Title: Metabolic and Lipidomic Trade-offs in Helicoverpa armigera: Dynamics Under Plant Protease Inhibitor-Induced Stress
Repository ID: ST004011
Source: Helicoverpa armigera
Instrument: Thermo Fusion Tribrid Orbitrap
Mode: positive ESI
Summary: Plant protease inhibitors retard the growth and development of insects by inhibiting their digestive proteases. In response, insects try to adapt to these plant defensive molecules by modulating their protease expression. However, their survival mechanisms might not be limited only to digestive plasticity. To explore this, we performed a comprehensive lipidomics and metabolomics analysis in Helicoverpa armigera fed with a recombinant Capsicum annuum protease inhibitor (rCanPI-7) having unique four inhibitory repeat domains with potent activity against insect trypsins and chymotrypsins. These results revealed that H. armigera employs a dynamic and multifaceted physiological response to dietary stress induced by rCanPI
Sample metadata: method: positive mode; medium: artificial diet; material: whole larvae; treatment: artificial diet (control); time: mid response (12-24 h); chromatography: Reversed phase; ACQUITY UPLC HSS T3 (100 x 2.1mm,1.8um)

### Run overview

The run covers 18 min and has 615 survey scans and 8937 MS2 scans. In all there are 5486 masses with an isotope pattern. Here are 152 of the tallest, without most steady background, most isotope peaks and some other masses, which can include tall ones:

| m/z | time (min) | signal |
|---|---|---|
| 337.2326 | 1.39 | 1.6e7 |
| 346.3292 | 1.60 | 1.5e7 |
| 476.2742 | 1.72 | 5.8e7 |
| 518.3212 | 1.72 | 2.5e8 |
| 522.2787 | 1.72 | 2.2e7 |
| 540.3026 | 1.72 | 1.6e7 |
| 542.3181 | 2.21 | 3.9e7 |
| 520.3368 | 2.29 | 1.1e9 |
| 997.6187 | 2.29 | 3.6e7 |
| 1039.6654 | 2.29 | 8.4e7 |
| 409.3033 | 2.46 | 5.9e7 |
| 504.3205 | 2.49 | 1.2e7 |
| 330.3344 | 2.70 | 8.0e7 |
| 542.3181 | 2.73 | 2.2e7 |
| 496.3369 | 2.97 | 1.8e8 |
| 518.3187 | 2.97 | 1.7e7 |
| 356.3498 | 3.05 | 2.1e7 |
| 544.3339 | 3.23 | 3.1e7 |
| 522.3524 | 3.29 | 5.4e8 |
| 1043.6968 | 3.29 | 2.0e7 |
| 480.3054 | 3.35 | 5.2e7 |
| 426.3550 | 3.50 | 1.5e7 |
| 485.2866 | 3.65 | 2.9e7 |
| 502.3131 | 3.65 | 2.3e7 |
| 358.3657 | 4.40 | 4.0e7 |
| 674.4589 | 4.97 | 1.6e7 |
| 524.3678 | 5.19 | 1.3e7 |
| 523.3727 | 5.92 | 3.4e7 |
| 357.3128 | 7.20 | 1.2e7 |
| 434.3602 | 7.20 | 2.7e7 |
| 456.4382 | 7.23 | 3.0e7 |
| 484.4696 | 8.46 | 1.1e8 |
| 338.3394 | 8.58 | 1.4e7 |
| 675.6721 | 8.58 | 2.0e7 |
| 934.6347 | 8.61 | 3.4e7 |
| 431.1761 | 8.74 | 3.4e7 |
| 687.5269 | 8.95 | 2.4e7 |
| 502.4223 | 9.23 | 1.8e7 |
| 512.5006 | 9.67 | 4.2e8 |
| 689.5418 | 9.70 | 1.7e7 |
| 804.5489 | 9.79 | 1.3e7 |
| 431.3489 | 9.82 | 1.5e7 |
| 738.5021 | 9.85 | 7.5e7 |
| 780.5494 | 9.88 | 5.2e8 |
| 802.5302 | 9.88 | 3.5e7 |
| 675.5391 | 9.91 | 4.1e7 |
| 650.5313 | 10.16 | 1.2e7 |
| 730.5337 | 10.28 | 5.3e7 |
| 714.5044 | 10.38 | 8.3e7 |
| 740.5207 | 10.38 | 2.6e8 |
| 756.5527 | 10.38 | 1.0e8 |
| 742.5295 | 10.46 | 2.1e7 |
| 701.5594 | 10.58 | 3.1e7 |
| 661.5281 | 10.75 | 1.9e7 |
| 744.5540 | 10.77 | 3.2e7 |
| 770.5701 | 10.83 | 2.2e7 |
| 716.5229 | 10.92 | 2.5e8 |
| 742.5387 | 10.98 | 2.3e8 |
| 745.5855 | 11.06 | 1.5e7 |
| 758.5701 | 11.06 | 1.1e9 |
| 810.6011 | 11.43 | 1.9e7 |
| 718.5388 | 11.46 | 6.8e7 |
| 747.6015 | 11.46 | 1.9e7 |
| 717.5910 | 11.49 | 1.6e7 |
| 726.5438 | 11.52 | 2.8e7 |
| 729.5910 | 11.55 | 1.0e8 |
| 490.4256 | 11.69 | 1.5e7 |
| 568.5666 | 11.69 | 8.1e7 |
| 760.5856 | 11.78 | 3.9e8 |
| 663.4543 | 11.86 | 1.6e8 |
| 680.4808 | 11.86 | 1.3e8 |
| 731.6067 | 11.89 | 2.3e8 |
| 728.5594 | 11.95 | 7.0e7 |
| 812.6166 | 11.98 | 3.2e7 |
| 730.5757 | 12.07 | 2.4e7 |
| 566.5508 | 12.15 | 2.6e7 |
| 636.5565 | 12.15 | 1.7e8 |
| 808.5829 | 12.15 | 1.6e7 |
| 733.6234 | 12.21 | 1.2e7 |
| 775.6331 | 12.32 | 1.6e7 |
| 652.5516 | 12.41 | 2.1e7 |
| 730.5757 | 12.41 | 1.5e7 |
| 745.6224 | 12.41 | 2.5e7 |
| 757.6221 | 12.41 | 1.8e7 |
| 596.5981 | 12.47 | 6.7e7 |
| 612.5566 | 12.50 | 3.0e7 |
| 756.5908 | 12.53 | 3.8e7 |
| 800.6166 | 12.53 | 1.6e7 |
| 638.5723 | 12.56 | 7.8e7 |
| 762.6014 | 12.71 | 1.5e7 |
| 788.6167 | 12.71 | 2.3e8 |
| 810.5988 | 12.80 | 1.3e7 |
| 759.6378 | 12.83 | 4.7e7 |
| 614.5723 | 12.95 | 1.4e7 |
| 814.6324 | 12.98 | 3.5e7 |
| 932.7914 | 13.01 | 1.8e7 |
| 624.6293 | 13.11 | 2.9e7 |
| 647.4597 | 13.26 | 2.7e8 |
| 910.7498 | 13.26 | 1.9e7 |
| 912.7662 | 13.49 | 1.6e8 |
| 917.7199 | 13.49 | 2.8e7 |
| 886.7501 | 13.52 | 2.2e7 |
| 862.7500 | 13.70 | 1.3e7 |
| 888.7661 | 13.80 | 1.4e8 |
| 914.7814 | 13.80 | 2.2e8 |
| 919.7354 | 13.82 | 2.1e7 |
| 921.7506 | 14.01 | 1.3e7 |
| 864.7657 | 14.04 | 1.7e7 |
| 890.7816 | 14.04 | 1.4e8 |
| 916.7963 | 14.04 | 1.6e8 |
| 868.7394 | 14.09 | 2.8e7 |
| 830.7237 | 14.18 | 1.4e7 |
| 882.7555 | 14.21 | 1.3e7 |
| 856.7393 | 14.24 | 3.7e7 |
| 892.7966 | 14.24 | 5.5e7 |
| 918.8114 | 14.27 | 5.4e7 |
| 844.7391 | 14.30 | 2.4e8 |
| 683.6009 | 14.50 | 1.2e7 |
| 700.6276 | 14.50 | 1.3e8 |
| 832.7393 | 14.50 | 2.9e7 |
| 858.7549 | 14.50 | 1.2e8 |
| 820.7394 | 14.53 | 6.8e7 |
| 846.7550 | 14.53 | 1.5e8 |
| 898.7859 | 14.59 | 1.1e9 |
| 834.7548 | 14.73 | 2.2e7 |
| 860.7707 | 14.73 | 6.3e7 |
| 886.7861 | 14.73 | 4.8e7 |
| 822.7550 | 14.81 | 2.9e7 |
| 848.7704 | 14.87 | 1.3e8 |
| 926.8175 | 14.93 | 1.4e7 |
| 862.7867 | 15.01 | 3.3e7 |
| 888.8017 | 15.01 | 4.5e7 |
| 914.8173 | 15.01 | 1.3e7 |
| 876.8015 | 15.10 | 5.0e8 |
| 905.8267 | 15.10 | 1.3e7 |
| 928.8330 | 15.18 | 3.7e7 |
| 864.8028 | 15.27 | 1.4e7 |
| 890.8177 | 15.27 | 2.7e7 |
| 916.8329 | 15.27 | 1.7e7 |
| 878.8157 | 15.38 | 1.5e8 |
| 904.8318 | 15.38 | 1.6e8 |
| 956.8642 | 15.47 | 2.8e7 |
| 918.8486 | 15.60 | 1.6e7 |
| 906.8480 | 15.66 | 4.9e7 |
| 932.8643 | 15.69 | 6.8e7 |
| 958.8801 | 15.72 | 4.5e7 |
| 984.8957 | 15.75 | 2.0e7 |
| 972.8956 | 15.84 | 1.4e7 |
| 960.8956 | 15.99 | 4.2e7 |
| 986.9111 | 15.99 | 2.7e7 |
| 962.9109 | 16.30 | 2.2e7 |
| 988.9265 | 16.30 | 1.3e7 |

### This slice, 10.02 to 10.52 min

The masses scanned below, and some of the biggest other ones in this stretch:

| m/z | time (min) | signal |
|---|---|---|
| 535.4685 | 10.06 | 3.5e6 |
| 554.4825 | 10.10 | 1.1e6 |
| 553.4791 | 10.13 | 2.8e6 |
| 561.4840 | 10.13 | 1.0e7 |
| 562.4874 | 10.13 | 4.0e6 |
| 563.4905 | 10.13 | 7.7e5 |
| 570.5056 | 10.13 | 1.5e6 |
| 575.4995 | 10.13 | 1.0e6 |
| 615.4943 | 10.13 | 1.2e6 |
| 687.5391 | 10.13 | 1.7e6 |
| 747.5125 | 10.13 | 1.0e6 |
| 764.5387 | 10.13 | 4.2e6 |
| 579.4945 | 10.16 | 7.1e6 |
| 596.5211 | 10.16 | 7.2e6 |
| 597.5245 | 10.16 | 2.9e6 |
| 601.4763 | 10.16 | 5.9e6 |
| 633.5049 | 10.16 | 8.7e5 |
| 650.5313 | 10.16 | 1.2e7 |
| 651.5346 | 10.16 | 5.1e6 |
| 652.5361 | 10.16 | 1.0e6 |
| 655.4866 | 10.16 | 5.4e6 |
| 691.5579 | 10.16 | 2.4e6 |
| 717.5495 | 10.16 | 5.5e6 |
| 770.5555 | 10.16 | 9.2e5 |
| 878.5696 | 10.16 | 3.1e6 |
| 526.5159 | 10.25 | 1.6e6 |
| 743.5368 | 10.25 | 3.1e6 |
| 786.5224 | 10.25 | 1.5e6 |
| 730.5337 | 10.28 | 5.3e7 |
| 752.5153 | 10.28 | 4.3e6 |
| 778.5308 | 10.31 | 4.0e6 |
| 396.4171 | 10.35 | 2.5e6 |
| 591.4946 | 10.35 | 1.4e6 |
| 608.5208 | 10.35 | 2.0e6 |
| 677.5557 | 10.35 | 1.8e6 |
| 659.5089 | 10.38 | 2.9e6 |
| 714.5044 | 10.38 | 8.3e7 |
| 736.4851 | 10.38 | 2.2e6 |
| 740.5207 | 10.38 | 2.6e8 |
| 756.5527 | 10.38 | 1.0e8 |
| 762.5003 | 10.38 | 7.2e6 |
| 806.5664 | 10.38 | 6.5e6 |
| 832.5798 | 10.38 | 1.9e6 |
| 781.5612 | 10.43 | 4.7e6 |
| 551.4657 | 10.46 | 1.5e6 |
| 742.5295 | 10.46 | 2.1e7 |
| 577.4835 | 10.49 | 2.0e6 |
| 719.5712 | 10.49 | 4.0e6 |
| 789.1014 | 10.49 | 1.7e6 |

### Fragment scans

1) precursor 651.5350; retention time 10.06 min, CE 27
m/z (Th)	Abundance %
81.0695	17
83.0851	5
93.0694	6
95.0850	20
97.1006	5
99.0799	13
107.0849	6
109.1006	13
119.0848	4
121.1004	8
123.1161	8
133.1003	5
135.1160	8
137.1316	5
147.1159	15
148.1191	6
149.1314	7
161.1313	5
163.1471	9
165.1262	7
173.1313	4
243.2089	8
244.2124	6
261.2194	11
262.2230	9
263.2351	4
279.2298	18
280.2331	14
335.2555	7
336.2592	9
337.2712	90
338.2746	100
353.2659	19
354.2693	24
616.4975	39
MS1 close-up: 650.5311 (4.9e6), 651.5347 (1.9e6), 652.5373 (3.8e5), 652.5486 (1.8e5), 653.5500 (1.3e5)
Ion formula probably C39H72NO6+. The selected precursor is its M+1 isotope peak. Confidence 0.54.

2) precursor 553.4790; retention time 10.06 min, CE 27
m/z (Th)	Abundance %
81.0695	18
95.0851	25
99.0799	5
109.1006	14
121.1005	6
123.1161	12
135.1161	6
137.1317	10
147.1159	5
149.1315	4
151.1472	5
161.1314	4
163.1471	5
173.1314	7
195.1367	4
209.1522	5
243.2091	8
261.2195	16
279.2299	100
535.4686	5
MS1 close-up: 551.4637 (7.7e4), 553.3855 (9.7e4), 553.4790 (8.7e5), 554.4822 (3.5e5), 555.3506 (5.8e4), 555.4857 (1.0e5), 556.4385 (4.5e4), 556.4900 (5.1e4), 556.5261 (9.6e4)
Ion formula probably C34H65O5+. This ion alone may not settle the call. Confidence 0.62.
Assigned peaks: 535.4686 C34H63O4+; 279.2299 C18H31O2+; 261.2195 C18H29O+; 243.2091 C18H27+; 209.1522 C13H21O2+; 195.1367 C12H19O2+; 173.1314 C13H17+; 163.1471 C12H19+; 161.1314 C12H17+; 151.1472 C11H19+; 149.1315 C11H17+; 147.1159 C11H15+; 137.1317 C10H17+; 135.1161 C10H15+; 123.1161 C9H15+; 121.1005 C9H13+; 109.1006 C8H13+; 99.0799 C6H11O+; 95.0851 C7H11+; 81.0695 C6H9+

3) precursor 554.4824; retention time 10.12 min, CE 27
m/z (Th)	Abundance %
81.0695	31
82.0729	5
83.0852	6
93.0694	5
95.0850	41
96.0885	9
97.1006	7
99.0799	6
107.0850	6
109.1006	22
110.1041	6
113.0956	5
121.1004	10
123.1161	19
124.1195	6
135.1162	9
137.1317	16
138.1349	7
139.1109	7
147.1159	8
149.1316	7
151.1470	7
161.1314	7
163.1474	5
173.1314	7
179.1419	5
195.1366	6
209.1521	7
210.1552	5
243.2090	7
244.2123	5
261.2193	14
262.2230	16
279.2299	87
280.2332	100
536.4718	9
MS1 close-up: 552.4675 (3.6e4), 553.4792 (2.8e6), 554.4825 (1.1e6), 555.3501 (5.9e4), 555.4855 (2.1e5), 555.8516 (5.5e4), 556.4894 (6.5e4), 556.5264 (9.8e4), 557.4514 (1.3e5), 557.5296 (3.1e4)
Low-mass fragments fit 173.1314 C13H17+, 161.1314 C12H17+, 151.1470 C11H19+, 149.1316 C11H17+, 147.1159 C11H15+, 137.1317 C10H17+, 135.1162 C10H15+, 123.1161 C9H15+, 121.1004 C9H13+, 109.1006 C8H13+, 107.0850 C8H11+, 97.1006 C7H13+, 95.0850 C7H11+, 83.0852 C6H11+, 81.0695 C6H9+.

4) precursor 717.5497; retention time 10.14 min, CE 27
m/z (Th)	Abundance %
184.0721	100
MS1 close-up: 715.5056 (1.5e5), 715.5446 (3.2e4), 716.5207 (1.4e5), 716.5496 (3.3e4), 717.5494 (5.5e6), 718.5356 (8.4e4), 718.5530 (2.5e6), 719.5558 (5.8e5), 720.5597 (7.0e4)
C39H78N2O7P+; most likely C39H77N2O7P as [M+H]+. No structure assigned. Confidence 0.89.
Assigned peaks: 184.0721 C5H15NO4P+

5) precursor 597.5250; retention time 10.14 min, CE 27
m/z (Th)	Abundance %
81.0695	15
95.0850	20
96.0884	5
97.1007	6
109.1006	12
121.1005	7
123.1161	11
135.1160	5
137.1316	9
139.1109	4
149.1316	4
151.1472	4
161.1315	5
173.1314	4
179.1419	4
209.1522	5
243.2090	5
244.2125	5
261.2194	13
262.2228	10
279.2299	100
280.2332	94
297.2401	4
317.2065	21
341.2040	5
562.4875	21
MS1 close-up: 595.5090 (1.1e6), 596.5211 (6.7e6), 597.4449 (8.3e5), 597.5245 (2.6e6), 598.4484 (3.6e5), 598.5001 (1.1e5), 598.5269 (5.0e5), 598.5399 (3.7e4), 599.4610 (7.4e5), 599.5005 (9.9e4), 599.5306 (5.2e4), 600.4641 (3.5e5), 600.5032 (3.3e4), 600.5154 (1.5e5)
C36H70NO5+; most likely C36H66O5 as [M+NH4]+. No structure assigned. The selected precursor is its M+1 isotope peak. Confidence 0.88.

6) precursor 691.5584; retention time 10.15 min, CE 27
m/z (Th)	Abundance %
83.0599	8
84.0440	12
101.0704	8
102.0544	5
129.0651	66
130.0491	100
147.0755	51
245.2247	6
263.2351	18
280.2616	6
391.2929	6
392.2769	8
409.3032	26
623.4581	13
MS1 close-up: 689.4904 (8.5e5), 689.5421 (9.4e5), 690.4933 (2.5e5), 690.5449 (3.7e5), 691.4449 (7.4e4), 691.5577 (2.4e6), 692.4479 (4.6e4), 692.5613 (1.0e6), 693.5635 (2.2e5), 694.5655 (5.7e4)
C41H75N2O6+; most likely C41H74N2O6 as [M+H]+. No structure assigned. Confidence 0.89.
Candidates for C41H74N2O6 [M+H]+, with the chance of each: 0.11 CCCCCCCCC=CCCCCCCCC(=O)OC(CC=CCCCCCCCC(=O)NC(CCC(N)=O)C(=O)O)CCCCCC (in silico); 0.10 CCCCCCCCC=CCCCCCCCC(=O)OC(C=CCCCCCCCC)CCCCCCC(=O)NC(CCC(N)=O)C(=O)O (in silico); 0.79 other
Assigned peaks: 409.3032 C23H41N2O4+; 392.2769 C23H38NO4+; 391.2929 C23H39N2O3+; 280.2616 C18H34NO+; 263.2351 C18H31O+; 245.2247 C18H29+; 147.0755 C5H11N2O3+; 130.0491 C5H8NO3+; 129.0651 C5H9N2O2+; 102.0544 C4H8NO2+; 101.0704 C4H9N2O+; 84.0440 C4H6NO+; 83.0599 C4H7N2+

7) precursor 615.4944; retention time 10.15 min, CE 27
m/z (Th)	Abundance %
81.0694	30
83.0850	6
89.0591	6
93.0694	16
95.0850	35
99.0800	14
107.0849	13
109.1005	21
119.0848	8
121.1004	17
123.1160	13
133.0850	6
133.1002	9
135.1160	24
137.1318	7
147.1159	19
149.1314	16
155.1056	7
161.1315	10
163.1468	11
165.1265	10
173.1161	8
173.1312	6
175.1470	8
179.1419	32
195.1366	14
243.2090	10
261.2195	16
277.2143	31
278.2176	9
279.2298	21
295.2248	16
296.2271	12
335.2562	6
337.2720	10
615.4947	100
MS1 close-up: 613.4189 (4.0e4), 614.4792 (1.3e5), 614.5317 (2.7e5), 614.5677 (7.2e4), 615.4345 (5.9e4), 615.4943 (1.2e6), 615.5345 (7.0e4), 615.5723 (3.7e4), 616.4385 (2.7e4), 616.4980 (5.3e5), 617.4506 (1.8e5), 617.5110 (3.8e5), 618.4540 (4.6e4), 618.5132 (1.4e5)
Ion formula probably C39H67O5+.
Assigned peaks: 615.4947 precursor; 337.2720 C21H37O3+; 335.2562 C21H35O3+; 295.2248 C18H31O3+; 279.2298 C18H31O2+; 277.2143 C18H29O2+; 261.2195 C18H29O+; 243.2090 C18H27+; 195.1366 C12H19O2+; 179.1419 C12H19O+; 175.1470 C13H19+; 173.1312 C13H17+; 173.1161 C9H17O3+; 165.1265 C11H17O+; 163.1468 C12H19+; 161.1315 C12H17+; 155.1056 C9H15O2+; 149.1314 C11H17+; 147.1159 C11H15+; 137.1318 C10H17+; 135.1160 C10H15+; 133.1002 C10H13+; 123.1160 C9H15+; 121.1004 C9H13+; 119.0848 C9H11+; 109.1005 C8H13+; 107.0849 C8H11+; 99.0800 C6H11O+; 95.0850 C7H11+; 93.0694 C7H9+; 83.0850 C6H11+; 81.0694 C6H9+

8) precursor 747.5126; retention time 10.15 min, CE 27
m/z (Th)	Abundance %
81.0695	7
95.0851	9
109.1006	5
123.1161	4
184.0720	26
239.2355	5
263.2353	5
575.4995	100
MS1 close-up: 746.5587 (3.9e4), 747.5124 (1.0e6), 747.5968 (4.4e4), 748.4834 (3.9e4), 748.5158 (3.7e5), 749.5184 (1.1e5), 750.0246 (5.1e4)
Low-mass fragments fit 95.0851 C7H11+, 81.0695 C6H9+. Candidate ion formulas, none certain: C40H76O10P+, score 0.16.

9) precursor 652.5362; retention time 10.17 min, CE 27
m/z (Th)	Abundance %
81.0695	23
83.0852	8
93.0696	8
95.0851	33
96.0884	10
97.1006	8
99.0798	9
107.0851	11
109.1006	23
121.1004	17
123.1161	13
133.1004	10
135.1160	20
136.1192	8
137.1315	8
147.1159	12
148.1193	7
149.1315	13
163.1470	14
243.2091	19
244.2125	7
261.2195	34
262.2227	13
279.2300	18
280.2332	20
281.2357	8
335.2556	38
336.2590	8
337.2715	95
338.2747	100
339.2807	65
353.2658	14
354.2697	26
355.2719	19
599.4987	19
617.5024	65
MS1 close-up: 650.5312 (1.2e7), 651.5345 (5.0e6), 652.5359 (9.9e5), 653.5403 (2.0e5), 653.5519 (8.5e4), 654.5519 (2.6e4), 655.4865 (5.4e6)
Low-mass fragments fit 163.1470 C12H19+, 149.1315 C11H17+, 147.1159 C11H15+, 137.1315 C10H17+, 135.1160 C10H15+, 133.1004 C10H13+, 123.1161 C9H15+, 121.1004 C9H13+, 109.1006 C8H13+, 107.0851 C8H11+, 97.1006 C7H13+, 95.0851 C7H11+, 93.0696 C7H9+, 83.0852 C6H11+, 81.0695 C6H9+.

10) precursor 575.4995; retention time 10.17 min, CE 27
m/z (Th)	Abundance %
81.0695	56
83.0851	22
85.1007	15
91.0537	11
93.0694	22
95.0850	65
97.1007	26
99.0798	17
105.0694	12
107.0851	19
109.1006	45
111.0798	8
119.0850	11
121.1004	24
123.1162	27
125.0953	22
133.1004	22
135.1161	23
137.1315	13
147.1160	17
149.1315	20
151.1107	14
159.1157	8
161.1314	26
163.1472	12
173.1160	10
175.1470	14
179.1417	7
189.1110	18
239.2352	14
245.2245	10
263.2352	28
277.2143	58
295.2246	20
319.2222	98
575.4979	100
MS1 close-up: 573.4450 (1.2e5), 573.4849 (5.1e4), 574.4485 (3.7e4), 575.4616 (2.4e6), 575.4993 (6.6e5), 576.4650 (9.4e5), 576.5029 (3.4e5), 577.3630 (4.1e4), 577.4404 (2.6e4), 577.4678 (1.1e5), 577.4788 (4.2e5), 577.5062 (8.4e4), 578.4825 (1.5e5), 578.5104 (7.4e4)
Ion formula probably C37H67O4+. This spectrum alone may not be enough to confirm it. Confidence 0.67. The spectrum may be mixed.
Assigned peaks: 575.4979 precursor; 295.2246 C18H31O3+; 277.2143 C18H29O2+; 263.2352 C18H31O+; 245.2245 C18H29+; 239.2352 C16H31O+; 189.1110 C9H17O4+; 179.1417 C12H19O+; 175.1470 C13H19+; 173.1160 C9H17O3+; 163.1472 C12H19+; 161.1314 C12H17+; 159.1157 C12H15+; 151.1107 C10H15O+; 149.1315 C11H17+; 147.1160 C11H15+; 137.1315 C10H17+; 135.1161 C10H15+; 133.1004 C10H13+; 125.0953 C8H13O+; 123.1162 C9H15+; 121.1004 C9H13+; 119.0850 C9H11+; 111.0798 C7H11O+; 109.1006 C8H13+; 107.0851 C8H11+; 105.0694 C8H9+; 99.0798 C6H11O+; 97.1007 C7H13+; 95.0850 C7H11+; 93.0694 C7H9+; 91.0537 C7H7+; 85.1007 C6H13+; 83.0851 C6H11+; 81.0695 C6H9+

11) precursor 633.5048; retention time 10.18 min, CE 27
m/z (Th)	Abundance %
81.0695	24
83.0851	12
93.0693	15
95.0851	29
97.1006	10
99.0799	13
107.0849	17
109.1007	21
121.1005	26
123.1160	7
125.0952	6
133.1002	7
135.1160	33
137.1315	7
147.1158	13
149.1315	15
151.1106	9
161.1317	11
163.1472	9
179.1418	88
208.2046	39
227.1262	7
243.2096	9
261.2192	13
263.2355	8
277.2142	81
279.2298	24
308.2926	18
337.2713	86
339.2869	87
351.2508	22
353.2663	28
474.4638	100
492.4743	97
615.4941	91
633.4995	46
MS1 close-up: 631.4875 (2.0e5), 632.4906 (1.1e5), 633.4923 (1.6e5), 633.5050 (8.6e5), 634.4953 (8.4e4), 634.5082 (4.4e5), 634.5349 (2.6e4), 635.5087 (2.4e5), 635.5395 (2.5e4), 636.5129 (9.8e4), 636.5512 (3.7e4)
Ion formula probably C39H69O6+. Confidence 0.80.
Assigned peaks: 633.4995 precursor; 615.4941 C39H67O5+; 353.2663 C21H37O4+; 351.2508 C21H35O4+; 339.2869 C21H39O3+; 337.2713 C21H37O3+; 279.2298 C18H31O2+; 277.2142 C18H29O2+; 263.2355 C18H31O+; 261.2192 C18H29O+; 243.2096 C18H27+; 227.1262 C12H19O4+; 179.1418 C12H19O+; 163.1472 C12H19+; 161.1317 C12H17+; 151.1106 C10H15O+; 149.1315 C11H17+; 147.1158 C11H15+; 137.1315 C10H17+; 135.1160 C10H15+; 133.1002 C10H13+; 125.0952 C8H13O+; 123.1160 C9H15+; 121.1005 C9H13+; 109.1007 C8H13+; 107.0849 C8H11+; 99.0799 C6H11O+; 97.1006 C7H13+; 95.0851 C7H11+; 93.0693 C7H9+; 83.0851 C6H11+; 81.0695 C6H9+

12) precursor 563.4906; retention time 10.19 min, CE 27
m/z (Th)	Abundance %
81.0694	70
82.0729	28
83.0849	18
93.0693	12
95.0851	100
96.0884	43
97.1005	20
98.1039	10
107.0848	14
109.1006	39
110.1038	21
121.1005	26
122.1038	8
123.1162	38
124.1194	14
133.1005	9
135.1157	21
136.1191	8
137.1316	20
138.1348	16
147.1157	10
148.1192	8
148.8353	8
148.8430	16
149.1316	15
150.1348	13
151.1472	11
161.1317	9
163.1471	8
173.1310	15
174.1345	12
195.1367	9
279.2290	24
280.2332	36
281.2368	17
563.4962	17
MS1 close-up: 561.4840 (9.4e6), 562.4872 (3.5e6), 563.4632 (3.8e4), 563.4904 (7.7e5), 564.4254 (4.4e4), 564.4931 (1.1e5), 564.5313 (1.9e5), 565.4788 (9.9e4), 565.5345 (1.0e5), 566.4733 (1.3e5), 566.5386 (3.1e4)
Low-mass fragments fit 163.1471 C12H19+, 161.1317 C12H17+, 151.1472 C11H19+, 149.1316 C11H17+, 147.1157 C11H15+, 137.1316 C10H17+, 135.1157 C10H15+, 133.1005 C10H13+, 123.1162 C9H15+, 121.1005 C9H13+, 109.1006 C8H13+, 107.0848 C8H11+, 97.1005 C7H13+, 95.0851 C7H11+, 93.0693 C7H9+, 83.0849 C6H11+, 81.0694 C6H9+.

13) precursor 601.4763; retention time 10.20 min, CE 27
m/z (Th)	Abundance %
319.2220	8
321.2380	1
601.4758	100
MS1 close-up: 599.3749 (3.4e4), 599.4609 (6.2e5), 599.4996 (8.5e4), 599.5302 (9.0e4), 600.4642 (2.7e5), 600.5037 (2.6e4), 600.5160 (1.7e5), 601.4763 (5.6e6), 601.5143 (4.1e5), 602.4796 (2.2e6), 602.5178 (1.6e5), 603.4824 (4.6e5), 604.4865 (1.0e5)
Ion formula probably C36H66NaO5+. This ion alone may not settle the call. Confidence 0.65.
Assigned peaks: 601.4758 precursor; 321.2380 C18H34NaO3+; 319.2220 C18H32NaO3+

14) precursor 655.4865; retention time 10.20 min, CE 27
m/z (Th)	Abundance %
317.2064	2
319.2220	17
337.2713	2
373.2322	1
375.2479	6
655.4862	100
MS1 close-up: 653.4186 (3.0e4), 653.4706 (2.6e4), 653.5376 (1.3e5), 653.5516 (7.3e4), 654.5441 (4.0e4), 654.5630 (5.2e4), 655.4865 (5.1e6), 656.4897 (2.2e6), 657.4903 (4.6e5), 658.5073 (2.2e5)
Elutes with scan 11, and the two masses fit one molecule, C39H68O6, as [M+H]+ there and [M+Na]+ here. That would make the ion C39H68NaO6+.
Assigned peaks: 655.4862 precursor; 375.2479 C21H36NaO4+; 373.2322 C21H34NaO4+; 319.2220 C18H32NaO3+; 317.2064 C18H30NaO3+

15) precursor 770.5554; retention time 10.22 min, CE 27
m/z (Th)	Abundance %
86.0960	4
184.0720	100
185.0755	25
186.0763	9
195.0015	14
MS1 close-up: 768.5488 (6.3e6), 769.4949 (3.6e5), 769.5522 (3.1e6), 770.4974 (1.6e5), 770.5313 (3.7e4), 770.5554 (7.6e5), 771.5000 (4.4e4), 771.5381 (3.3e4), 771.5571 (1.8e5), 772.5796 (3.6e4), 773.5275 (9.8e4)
Tentatively the lipid PC 34:5 (C42H74NO8P, [M+NH4]+). The selected precursor is its M+1 isotope peak. Confidence 0.67.

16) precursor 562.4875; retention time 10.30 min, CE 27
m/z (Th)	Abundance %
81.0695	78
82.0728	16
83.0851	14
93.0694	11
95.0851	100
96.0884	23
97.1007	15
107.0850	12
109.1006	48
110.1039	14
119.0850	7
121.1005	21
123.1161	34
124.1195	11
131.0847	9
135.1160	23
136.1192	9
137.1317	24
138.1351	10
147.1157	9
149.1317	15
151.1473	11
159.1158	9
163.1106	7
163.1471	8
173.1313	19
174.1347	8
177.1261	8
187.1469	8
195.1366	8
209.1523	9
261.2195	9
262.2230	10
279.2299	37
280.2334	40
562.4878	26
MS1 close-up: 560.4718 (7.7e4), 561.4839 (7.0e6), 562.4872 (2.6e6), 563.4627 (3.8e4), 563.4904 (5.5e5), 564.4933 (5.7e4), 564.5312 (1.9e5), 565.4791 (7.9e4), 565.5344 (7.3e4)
Candidate ion formulas, none certain: C32H68NO4S+, score 0.79. If C32H68NO4S+: peaks explained: 279.2299 C18H31O2+, 261.2195 C18H29O+, 209.1523 C13H21O2+, 195.1366 C12H19O2+, 187.1469 C14H19+, 177.1261 C12H17O+, 173.1313 C13H17+, 163.1471 C12H19+, 163.1106 C11H15O+, 159.1158 C12H15+, 151.1473 C11H19+, 149.1317 C11H17+, 147.1157 C11H15+, 137.1317 C10H17+, 135.1160 C10H15+, 131.0847 C10H11+, 123.1161 C9H15+, 121.1005 C9H13+, 119.0850 C9H11+, 109.1006 C8H13+, 107.0850 C8H11+, 97.1007 C7H13+, 95.0851 C7H11+, 93.0694 C7H9+, 83.0851 C6H11+, 81.0695 C6H9+.

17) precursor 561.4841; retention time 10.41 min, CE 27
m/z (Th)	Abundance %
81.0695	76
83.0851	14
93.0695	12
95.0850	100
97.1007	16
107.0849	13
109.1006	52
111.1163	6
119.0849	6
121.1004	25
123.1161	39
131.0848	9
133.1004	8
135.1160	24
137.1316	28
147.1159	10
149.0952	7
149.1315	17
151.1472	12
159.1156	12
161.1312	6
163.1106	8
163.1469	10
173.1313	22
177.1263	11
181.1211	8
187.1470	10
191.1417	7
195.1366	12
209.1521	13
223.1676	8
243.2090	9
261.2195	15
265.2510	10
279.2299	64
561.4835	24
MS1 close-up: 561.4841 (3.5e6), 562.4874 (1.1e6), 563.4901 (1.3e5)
The ion is C36H65O4+. Confidence 1.00.
Assigned peaks: 561.4835 precursor; 279.2299 C18H31O2+; 265.2510 C18H33O+; 261.2195 C18H29O+; 243.2090 C18H27+; 223.1676 C14H23O2+; 209.1521 C13H21O2+; 195.1366 C12H19O2+; 191.1417 C13H19O+; 187.1470 C14H19+; 181.1211 C11H17O2+; 177.1263 C12H17O+; 173.1313 C13H17+; 163.1469 C12H19+; 163.1106 C11H15O+; 161.1312 C12H17+; 159.1156 C12H15+; 151.1472 C11H19+; 149.1315 C11H17+; 149.0952 C10H13O+; 147.1159 C11H15+; 137.1316 C10H17+; 135.1160 C10H15+; 133.1004 C10H13+; 131.0848 C10H11+; 123.1161 C9H15+; 121.1004 C9H13+; 119.0849 C9H11+; 111.1163 C8H15+; 109.1006 C8H13+; 107.0849 C8H11+; 97.1007 C7H13+; 95.0850 C7H11+; 93.0695 C7H9+; 83.0851 C6H11+; 81.0695 C6H9+

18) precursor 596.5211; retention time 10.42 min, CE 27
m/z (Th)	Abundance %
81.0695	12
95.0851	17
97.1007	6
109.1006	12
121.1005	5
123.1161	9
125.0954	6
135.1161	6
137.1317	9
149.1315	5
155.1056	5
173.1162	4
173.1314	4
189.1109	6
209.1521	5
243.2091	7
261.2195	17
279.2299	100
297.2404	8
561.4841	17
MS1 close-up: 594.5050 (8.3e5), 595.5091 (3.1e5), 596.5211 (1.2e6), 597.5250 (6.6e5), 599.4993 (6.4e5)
This mass peaks at the same time as that of scan 13, and together they fit one molecule, C36H66O5, as [M+Na]+ there and [M+NH4]+ here. So this ion is probably C36H70NO5+.
Candidates for C36H66O5 [M+NH4]+, with the chance of each: 0.08 CCCCCCC(O)CC=CCCCCCCCC(=O)OC(CC=CCCCCCCCC(=O)O)CCCCCC; 0.03 CCCCCCC(O)CC=CCCCCCCCC(=O)OC(=O)CCCCCCCC=CCC(O)CCCCCC; 0.89 other
Assigned peaks: 561.4841 C36H65O4+; 297.2404 C18H33O3+; 279.2299 C18H31O2+; 261.2195 C18H29O+; 243.2091 C18H27+; 209.1521 C13H21O2+; 189.1109 C9H17O4+; 173.1314 C13H17+; 173.1162 C9H17O3+; 155.1056 C9H15O2+; 149.1315 C11H17+; 137.1317 C10H17+; 135.1161 C10H15+; 125.0954 C8H13O+; 123.1161 C9H15+; 121.1005 C9H13+; 109.1006 C8H13+; 97.1007 C7H13+; 95.0851 C7H11+; 81.0695 C6H9+

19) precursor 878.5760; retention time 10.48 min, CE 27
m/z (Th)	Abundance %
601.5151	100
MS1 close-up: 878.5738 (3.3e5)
[M+NH4]+ of PI 36:3, C45H81O13P (rule-based lipid annotation). Only the total of carbons and double bonds is known.
Assigned peaks: 601.5151 C39H69O4+

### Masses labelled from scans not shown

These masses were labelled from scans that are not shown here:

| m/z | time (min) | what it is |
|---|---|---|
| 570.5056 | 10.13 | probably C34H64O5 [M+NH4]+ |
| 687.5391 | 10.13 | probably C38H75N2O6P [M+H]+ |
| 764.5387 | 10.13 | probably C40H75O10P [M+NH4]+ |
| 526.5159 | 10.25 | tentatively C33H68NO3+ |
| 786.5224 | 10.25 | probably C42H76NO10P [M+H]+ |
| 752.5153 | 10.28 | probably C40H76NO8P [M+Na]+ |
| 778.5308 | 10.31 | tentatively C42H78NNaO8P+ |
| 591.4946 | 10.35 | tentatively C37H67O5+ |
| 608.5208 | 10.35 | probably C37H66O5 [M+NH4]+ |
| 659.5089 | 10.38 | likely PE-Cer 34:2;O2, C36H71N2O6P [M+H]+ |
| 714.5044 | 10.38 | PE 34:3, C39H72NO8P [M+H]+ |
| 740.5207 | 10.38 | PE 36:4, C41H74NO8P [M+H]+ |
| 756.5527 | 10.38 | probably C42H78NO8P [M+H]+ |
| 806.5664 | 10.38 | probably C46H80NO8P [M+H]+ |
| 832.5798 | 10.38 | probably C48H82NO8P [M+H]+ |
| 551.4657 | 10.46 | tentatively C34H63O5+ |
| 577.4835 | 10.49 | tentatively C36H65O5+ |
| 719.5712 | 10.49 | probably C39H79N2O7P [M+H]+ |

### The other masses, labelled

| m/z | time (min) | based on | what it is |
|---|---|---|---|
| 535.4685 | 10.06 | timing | probably [M+H-H2O]+ of the molecule that gives 570.5056 (C34H64O5) |
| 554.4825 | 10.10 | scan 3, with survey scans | probably an isotope peak of 553.4791 |
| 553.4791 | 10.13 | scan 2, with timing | probably [M+H]+ of the molecule that gives 570.5056 (C34H64O5) |
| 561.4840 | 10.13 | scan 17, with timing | probably [M+H-H2O]+ of the molecule that gives 596.5211 (C36H66O5) |
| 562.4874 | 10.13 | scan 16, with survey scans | probably an isotope peak of 561.4840 |
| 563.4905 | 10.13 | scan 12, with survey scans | probably an isotope peak of 561.4840 |
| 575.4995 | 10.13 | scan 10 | tentatively C37H67O4+ (the spectrum may be mixed) |
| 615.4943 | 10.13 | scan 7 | tentatively C39H67O5+ |
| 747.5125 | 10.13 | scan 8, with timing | probably [M+H]+ of the molecule that gives 764.5387 (C40H75O10P) |
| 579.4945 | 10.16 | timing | probably [M+H]+ of the molecule that gives 596.5211 (C36H66O5) |
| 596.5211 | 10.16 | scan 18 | probably C36H66O5 [M+NH4]+ |
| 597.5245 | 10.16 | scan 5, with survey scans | probably an isotope peak of 596.5211 |
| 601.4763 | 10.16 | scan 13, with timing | probably [M+Na]+ of the molecule that gives 596.5211 (C36H66O5) |
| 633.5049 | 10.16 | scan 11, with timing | probably [M+H]+ of the molecule that gives 655.4866 (C39H68O6) |
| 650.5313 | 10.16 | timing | probably [M+NH4]+ of the molecule that gives 655.4866 (C39H68O6) |
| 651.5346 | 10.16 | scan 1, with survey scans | probably an isotope peak of 650.5313 |
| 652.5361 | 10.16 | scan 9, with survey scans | probably an isotope peak of 650.5313 |
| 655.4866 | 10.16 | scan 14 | probably C39H68O6 [M+Na]+ |
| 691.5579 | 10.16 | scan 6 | probably C41H74N2O6 [M+H]+ |
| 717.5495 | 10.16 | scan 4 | probably C39H77N2O7P [M+H]+ |
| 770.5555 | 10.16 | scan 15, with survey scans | probably an isotope peak of 768.5489 |
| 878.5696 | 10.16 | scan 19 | PI 36:3, C45H81O13P [M+NH4]+ |
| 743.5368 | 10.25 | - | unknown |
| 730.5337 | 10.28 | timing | probably [M+H]+ of the molecule that gives 752.5153 (C40H76NO8P) |
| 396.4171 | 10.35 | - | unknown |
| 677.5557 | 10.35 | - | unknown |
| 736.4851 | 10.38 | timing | probably [M+Na]+ of the molecule that gives 714.5044 (PE 34:3) |
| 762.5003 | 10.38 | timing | probably [M+Na]+ of the molecule that gives 740.5207 (PE 36:4) |
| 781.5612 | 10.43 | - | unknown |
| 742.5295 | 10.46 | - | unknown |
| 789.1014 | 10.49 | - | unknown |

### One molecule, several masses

- At 10.13 min, 2 masses probably come from one molecule, C40H75O10P: 764.5387 [M+NH4]+ and 747.5125 [M+H]+.
- At 10.13 min, 3 masses probably come from one molecule, C34H64O5: 570.5056 [M+NH4]+, 553.4791 [M+H]+ and 535.4685 [M+H-H2O]+.
- At 10.16 min, 4 masses probably come from one molecule, C36H66O5: 596.5211 [M+NH4]+, 579.4945 [M+H]+, 601.4763 [M+Na]+ and 561.4840 [M+H-H2O]+.
- At 10.16 min, 3 masses probably come from one molecule, C39H68O6: 655.4866 [M+Na]+, 633.5049 [M+H]+ and 650.5313 [M+NH4]+.
- At 10.28 min, 2 masses probably come from one molecule, C40H76NO8P: 752.5153 [M+Na]+ and 730.5337 [M+H]+.
- At 10.38 min, 2 masses probably come from one molecule, PE 36:4 (C41H74NO8P): 740.5207 [M+H]+ and 762.5003 [M+Na]+.
- At 10.38 min, 2 masses probably come from one molecule, PE 34:3 (C39H72NO8P): 714.5044 [M+H]+ and 736.4851 [M+Na]+.